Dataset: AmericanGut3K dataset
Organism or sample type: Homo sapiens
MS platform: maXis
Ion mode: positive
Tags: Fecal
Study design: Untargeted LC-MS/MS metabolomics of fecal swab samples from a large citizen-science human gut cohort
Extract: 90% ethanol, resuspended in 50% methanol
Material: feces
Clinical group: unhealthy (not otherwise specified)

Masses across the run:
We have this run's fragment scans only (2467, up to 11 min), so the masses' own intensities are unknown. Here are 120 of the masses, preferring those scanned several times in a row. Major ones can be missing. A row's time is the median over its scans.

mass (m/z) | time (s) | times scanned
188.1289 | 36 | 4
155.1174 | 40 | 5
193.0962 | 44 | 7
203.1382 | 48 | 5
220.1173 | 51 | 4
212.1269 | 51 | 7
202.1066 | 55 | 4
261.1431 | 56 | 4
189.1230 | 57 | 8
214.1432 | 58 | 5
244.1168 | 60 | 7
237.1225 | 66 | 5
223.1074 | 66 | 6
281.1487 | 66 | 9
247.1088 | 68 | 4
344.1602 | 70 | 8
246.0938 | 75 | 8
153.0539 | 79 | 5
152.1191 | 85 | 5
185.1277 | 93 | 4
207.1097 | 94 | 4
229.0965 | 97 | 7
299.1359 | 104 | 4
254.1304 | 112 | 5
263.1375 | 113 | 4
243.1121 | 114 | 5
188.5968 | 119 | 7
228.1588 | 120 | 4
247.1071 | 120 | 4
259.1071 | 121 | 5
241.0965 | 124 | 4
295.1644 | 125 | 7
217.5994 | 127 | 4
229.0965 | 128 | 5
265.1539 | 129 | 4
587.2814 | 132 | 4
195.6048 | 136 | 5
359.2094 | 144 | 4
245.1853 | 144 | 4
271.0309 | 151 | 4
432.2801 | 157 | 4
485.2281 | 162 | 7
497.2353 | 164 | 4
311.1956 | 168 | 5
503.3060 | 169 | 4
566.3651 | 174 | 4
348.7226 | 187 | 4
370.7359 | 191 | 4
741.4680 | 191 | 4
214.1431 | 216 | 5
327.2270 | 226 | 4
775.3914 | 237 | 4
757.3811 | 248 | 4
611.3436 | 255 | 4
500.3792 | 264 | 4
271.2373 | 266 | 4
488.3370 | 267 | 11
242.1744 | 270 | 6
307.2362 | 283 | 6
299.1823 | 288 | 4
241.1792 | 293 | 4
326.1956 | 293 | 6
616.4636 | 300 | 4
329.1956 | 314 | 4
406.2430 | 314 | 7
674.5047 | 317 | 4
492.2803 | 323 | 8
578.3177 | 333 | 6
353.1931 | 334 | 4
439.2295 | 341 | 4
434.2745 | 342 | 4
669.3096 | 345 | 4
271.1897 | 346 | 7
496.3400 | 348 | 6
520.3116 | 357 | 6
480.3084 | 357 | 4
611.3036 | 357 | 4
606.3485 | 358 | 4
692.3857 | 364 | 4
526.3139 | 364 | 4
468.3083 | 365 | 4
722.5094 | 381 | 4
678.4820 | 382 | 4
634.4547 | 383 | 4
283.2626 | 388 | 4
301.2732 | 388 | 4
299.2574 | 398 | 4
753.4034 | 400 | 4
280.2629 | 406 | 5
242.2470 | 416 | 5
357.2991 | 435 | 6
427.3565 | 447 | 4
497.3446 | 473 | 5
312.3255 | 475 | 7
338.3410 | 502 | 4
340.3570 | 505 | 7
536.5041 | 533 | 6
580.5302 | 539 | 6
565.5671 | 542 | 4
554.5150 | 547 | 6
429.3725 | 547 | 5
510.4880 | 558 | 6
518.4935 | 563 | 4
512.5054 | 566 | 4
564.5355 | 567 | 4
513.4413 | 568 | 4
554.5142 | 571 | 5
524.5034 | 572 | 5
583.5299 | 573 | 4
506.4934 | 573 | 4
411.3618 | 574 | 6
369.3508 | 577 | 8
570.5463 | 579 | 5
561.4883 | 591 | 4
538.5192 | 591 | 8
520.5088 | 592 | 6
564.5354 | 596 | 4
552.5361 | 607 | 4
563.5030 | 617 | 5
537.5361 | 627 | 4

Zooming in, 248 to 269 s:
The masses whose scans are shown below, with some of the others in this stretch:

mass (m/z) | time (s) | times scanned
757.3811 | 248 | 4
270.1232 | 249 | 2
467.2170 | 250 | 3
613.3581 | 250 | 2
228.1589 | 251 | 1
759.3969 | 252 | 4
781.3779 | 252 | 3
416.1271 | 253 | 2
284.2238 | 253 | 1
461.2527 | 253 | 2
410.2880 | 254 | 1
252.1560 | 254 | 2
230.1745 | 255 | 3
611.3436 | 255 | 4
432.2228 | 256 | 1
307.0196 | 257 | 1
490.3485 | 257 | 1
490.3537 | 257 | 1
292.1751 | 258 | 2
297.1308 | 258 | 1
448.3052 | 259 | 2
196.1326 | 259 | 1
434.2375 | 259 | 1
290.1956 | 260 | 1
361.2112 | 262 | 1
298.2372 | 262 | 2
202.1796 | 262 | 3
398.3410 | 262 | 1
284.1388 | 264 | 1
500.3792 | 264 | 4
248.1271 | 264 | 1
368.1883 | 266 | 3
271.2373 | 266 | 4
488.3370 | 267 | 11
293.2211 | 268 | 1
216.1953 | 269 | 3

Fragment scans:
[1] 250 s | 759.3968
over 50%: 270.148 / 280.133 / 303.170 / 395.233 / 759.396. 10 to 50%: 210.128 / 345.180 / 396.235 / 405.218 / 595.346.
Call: Ranked ion formulas (unconfirmed): C40H60N2O10P+, score 0.11. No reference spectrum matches.

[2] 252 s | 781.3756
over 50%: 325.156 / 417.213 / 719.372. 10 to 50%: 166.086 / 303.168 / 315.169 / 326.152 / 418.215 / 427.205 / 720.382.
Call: No formula scored well. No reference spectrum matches.

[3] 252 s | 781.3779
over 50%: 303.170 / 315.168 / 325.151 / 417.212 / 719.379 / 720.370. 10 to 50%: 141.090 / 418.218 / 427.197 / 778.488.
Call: No formula scored well. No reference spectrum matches.

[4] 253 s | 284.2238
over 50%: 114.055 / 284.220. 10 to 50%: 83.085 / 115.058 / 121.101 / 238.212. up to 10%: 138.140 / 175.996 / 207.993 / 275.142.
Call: Small ions: 121.101 C9H13+, 114.055 C5H8NO2+, 83.085 C6H11+. No formula scored well. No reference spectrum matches.

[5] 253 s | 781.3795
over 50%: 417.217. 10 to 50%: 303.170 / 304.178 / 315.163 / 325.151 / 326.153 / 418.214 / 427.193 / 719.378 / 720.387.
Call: No formula scored well. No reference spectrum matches.

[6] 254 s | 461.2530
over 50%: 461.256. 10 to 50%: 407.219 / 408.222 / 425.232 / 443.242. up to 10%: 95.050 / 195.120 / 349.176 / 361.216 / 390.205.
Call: Precursor loses H2O to 443.242, 2 H2O to 425.232. No formula scored well. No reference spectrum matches.

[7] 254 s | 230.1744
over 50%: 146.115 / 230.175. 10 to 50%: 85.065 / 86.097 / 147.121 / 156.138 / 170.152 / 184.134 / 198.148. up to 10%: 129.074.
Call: Ion formula probably C12H24NO3+. This scan alone may not settle the call.

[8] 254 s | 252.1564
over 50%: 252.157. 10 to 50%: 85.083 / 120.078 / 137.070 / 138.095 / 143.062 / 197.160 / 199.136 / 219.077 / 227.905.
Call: Ion formula C12H23NNaO3+; adduct and structure open. This ion alone may not settle the call.

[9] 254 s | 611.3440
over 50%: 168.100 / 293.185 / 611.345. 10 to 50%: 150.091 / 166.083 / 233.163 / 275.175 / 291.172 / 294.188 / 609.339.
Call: C33H47N4O7+; most likely C33H46N4O7 as [M+H]+. No structure assigned.
Peaks:
  150.091 = C9H12NO+
  168.100 = C7H12N4O+•
  275.175 = C16H23N2O2+
  291.172 = C19H21N3+•
  293.185 = C16H25N2O3+
  611.345 = C33H47N4O7+ precursor

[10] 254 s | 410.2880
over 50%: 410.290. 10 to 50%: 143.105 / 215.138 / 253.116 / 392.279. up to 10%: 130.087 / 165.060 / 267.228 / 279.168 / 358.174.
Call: No formula scored well. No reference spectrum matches.

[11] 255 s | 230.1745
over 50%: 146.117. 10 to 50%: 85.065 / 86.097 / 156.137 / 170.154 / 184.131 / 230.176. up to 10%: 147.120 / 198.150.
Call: C12H24NO3+; most likely C12H23NO3 as [M+H]+. No structure assigned.
Peaks:
  85.065 = C5H9O+
  86.097 = C5H12N+
  146.117 = C7H16NO2+ loss of C5H8O
  156.137 = C9H18NO+ loss of C3H6O2
  170.154 = C10H20NO+ loss of C2H4O2
  230.176 = C12H24NO3+ precursor

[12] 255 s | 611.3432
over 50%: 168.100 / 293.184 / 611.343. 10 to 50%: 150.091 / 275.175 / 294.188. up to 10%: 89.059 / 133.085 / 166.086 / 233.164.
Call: C33H47N4O7+; most likely C33H46N4O7 as [M+H]+. No structure assigned. Likely class: Tetrapyrroles and derivatives.
Peaks:
  150.091 = C9H12NO+
  166.086 = C9H12NO2+
  168.100 = C7H12N4O+•
  233.164 = C14H21N2O+
  275.175 = C16H23N2O2+
  293.184 = C16H25N2O3+
  611.343 = C33H47N4O7+ precursor

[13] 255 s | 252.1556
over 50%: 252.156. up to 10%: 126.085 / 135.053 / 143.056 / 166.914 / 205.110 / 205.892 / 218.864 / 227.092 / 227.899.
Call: Elutes with scan 11, and the two masses fit one molecule, C12H23NO3, as [M+H]+ there and [M+Na]+ here. The ion is then C12H23NNaO3+.

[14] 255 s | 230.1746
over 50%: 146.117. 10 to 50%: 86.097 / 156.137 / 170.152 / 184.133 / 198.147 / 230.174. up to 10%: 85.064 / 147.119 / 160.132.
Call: C12H24NO3+; most likely C12H23NO3 as [M+H]+. No structure assigned. Likely class: Carboxylic acids and derivatives.
Peaks:
  85.064 = C5H9O+
  86.097 = C5H12N+
  146.117 = C7H16NO2+ loss of C5H8O
  156.137 = C9H18NO+ loss of C3H6O2
  160.132 = C8H18NO2+ loss of C4H6O
  184.133 = C10H18NO2+ loss of C2H6O
  230.174 = C12H24NO3+ precursor

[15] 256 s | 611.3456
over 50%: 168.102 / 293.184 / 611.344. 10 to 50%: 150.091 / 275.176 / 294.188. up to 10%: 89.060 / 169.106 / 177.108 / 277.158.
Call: C33H47N4O7+; most likely C33H46N4O7 as [M+H]+. No structure assigned.
Peaks:
  150.091 = C9H12NO+
  168.102 = C9H14NO2+
  277.158 = C20H21O+
  293.184 = C16H25N2O3+
  611.344 = C33H47N4O7+ precursor

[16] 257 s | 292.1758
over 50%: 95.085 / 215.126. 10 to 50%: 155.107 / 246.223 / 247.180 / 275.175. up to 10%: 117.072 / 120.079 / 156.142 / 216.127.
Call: Ion formula probably C13H26NO6+.
Peaks:
  95.085 = C7H11+
  155.107 = C9H15O2+
  215.126 = C11H19O4+ loss of C2H7NO2
Chance of each structure for C13H22O6 [M+NH4]+:
  10% 4,7-diacetyloxyheptyl acetate, CC(=O)OCCCC(CCCOC(C)=O)OC(C)=O
  90% something else

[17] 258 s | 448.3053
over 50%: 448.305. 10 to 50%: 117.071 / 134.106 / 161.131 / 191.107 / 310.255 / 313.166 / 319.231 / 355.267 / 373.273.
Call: Ion formula C26H42NO5+; adduct and structure open.

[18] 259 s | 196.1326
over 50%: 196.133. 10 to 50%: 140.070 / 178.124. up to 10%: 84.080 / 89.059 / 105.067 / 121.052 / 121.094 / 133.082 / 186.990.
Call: Ion formula probably C11H18NO2+.

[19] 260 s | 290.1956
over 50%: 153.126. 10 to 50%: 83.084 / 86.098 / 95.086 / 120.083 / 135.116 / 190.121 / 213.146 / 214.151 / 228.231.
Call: Ion formula probably C14H28NO5+. Some main peaks are unassigned, so the spectrum may be mixed.

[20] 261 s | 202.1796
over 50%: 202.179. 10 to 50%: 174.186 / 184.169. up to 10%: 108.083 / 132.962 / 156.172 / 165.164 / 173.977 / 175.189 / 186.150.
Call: Ion formula C11H24NO2+; adduct and structure open. This scan alone may not settle the call.

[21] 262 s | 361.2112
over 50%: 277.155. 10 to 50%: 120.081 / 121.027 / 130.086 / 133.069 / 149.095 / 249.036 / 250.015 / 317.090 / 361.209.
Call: C20H29N2O4+; most likely C20H28N2O4 as [M+H]+. No structure assigned.
Peaks:
  121.027 = C7H5O2+
  130.086 = C6H12NO2+
  149.095 = C10H13O+
  277.155 = C15H21N2O3+ loss of C5H8O
  361.209 = C20H29N2O4+ precursor

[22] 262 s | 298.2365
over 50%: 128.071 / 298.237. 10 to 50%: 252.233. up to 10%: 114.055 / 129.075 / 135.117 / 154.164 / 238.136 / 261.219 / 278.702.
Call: C17H32NO3+; most likely C17H31NO3 as [M+H]+. No structure assigned. This scan alone may not settle the call.
Peaks:
  114.055 = C5H8NO2+
  128.071 = C6H10NO2+
  135.117 = C10H15+
  298.237 = C17H32NO3+ precursor

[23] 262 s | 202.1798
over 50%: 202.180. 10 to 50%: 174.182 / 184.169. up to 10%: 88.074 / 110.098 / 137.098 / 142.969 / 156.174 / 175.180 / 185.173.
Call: Ion formula C11H24NO2+; adduct and structure open. This scan alone may not settle the call.

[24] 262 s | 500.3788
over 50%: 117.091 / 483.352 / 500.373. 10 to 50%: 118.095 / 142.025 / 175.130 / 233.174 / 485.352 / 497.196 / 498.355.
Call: Precursor loses NH3 to 483.352. Small ions: 117.091 C6H13O2+. No formula scored well. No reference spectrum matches.

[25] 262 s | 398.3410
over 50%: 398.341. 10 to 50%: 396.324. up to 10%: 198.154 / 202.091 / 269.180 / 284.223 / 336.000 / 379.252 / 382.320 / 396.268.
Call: Ion formula probably C27H44NO+.

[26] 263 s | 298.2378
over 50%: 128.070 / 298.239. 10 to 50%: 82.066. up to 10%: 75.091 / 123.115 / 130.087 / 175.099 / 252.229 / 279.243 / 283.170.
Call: Ranked ion formulas (unconfirmed): C17H32NO3+, score 0.59. The first would be C17H31NO3 as [M+H]+. If C17H32NO3+: fragment formulas: 128.070 C6H10NO2+, 82.066 C5H8N+. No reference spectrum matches.

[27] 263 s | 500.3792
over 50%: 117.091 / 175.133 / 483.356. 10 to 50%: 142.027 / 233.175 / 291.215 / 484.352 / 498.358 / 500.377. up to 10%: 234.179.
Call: Ion formula probably C24H54NO9+. This scan alone may not settle the call.

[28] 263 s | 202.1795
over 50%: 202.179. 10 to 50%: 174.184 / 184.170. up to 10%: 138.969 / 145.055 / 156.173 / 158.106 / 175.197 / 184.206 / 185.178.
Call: Ion formula C11H24NO2+; adduct and structure open. This scan alone may not settle the call.

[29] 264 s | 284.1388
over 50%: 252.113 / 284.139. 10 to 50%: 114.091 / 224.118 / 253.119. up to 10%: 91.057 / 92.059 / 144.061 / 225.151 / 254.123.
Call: C16H18N3O2+; most likely C16H17N3O2 as [M+H]+. No structure assigned.
Peaks:
  114.091 = C6H12NO+
  224.118 = C14H14N3+ loss of C2H4O2
  252.113 = C15H14N3O+ loss of CH4O
  253.119 = C15H15N3O+•
  284.139 = C16H18N3O2+ precursor

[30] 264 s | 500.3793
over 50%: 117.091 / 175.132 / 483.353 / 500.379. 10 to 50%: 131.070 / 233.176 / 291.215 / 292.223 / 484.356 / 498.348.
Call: Ion formula C24H54NO9+; adduct and structure open. Likely class: Organooxygen compounds.
Peaks:
  117.091 = C6H13O2+
  131.070 = C6H11O3+
  175.132 = C9H19O3+
  233.176 = C15H23NO+•
  483.353 = C24H51O9+ loss of NH3
  500.379 = C24H54NO9+ precursor

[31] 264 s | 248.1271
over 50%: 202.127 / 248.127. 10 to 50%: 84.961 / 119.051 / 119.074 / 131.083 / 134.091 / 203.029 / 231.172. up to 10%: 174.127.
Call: Ion formula probably C14H18NO3+. This scan alone may not settle the call.

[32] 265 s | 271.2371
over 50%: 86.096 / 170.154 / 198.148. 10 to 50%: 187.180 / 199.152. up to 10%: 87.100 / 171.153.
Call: C15H31N2O2+; most likely C15H30N2O2 as [M+H]+. No structure assigned.
Peaks:
  86.096 = C5H12N+
  170.154 = C10H20NO+
  187.180 = C10H23N2O+ loss of C5H8O
  198.148 = C11H20NO2+ loss of C4H11N

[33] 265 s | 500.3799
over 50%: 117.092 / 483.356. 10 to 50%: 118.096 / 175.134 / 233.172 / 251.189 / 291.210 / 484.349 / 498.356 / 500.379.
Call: Ion formula C24H54NO9+; adduct and structure open. This scan alone may not settle the call.

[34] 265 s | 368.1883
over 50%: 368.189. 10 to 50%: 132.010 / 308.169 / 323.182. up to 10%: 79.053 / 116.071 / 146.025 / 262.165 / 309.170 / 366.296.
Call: Ion formula C19H30NO4S+; adduct and structure open. This scan alone may not settle the call.

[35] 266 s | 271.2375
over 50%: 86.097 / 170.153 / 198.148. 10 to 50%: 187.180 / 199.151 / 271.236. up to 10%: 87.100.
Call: C15H31N2O2+; most likely C15H30N2O2 as [M+H]+. No structure assigned. Likely class: Carboxylic acids and derivatives.
Peaks:
  86.097 = C5H12N+
  170.153 = C10H20NO+
  187.180 = C10H23N2O+ loss of C5H8O
  198.148 = C11H20NO2+ loss of C4H11N
  271.236 = C15H31N2O2+ precursor

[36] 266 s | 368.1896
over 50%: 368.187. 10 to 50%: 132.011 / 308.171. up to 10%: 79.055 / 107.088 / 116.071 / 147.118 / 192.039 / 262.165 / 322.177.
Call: Ion formula C19H30NO4S+; adduct and structure open. This scan alone may not settle the call.

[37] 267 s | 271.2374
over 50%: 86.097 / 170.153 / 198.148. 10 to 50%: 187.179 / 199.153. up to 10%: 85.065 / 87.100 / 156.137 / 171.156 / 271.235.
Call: C15H31N2O2+; most likely C15H30N2O2 as [M+H]+. No structure assigned.
Peaks:
  85.065 = C5H9O+
  86.097 = C5H12N+
  156.137 = C9H18NO+
  170.153 = C10H20NO+
  198.148 = C11H20NO2+ loss of C4H11N
  271.235 = C15H31N2O2+ precursor

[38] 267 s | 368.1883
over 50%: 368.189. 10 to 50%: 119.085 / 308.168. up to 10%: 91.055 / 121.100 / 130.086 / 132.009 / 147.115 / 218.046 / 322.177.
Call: Ion formula C19H30NO4S+; adduct and structure open. This scan alone may not settle the call.

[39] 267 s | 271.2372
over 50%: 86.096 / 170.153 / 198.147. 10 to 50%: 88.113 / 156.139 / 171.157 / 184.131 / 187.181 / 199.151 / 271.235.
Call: C15H31N2O2+; most likely C15H30N2O2 as [M+H]+. No structure assigned. This scan alone may not settle the call.
Peaks:
  86.096 = C5H12N+
  88.113 = C5H14N+
  156.139 = C9H18NO+
  170.153 = C10H20NO+
  187.181 = C10H23N2O+ loss of C5H8O
  271.235 = C15H31N2O2+ precursor
Chance of each structure for C15H30N2O2 [M+H]+:
  18% CCCCCCCC(=O)NCCCCCNC(C)=O (in silico)
  82% something else

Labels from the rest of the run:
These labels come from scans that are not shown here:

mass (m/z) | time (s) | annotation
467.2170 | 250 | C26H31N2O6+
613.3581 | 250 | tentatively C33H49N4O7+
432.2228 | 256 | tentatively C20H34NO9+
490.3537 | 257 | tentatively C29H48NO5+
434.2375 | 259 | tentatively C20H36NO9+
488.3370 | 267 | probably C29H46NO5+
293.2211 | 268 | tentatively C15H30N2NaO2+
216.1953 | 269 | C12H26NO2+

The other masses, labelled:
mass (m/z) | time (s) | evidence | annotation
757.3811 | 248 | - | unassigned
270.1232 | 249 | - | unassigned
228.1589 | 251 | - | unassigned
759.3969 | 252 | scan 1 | unassigned
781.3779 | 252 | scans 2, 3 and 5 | unassigned
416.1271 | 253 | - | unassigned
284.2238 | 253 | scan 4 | unassigned
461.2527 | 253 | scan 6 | unassigned
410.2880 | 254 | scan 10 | unassigned
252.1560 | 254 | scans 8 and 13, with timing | probably [M+Na]+ of the molecule that gives 230.1745 (C12H23NO3)
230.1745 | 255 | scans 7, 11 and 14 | probably C12H23NO3 [M+H]+
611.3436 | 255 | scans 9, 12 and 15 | probably C33H46N4O7 [M+H]+
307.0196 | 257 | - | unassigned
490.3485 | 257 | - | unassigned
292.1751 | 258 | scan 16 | tentatively C13H26NO6+
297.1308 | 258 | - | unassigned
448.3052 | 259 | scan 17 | probably C26H42NO5+
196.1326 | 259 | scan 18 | tentatively C11H18NO2+
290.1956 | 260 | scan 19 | tentatively C14H28NO5+ (the spectrum may be mixed)
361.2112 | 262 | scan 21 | probably C20H28N2O4 [M+H]+
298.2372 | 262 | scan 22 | probably C17H31NO3 [M+H]+
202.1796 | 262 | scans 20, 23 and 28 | probably C11H24NO2+
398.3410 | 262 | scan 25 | tentatively C27H44NO+
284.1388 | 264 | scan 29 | probably C16H17N3O2 [M+H]+
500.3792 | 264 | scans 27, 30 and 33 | tentatively C24H54NO9+
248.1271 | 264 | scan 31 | tentatively C14H18NO3+
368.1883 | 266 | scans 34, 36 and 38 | probably C19H30NO4S+
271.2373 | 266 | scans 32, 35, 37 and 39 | probably C15H30N2O2 [M+H]+

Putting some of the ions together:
- At 255 s, 2 masses probably come from one molecule, C12H23NO3: 230.1745 [M+H]+ and 252.1560 [M+Na]+.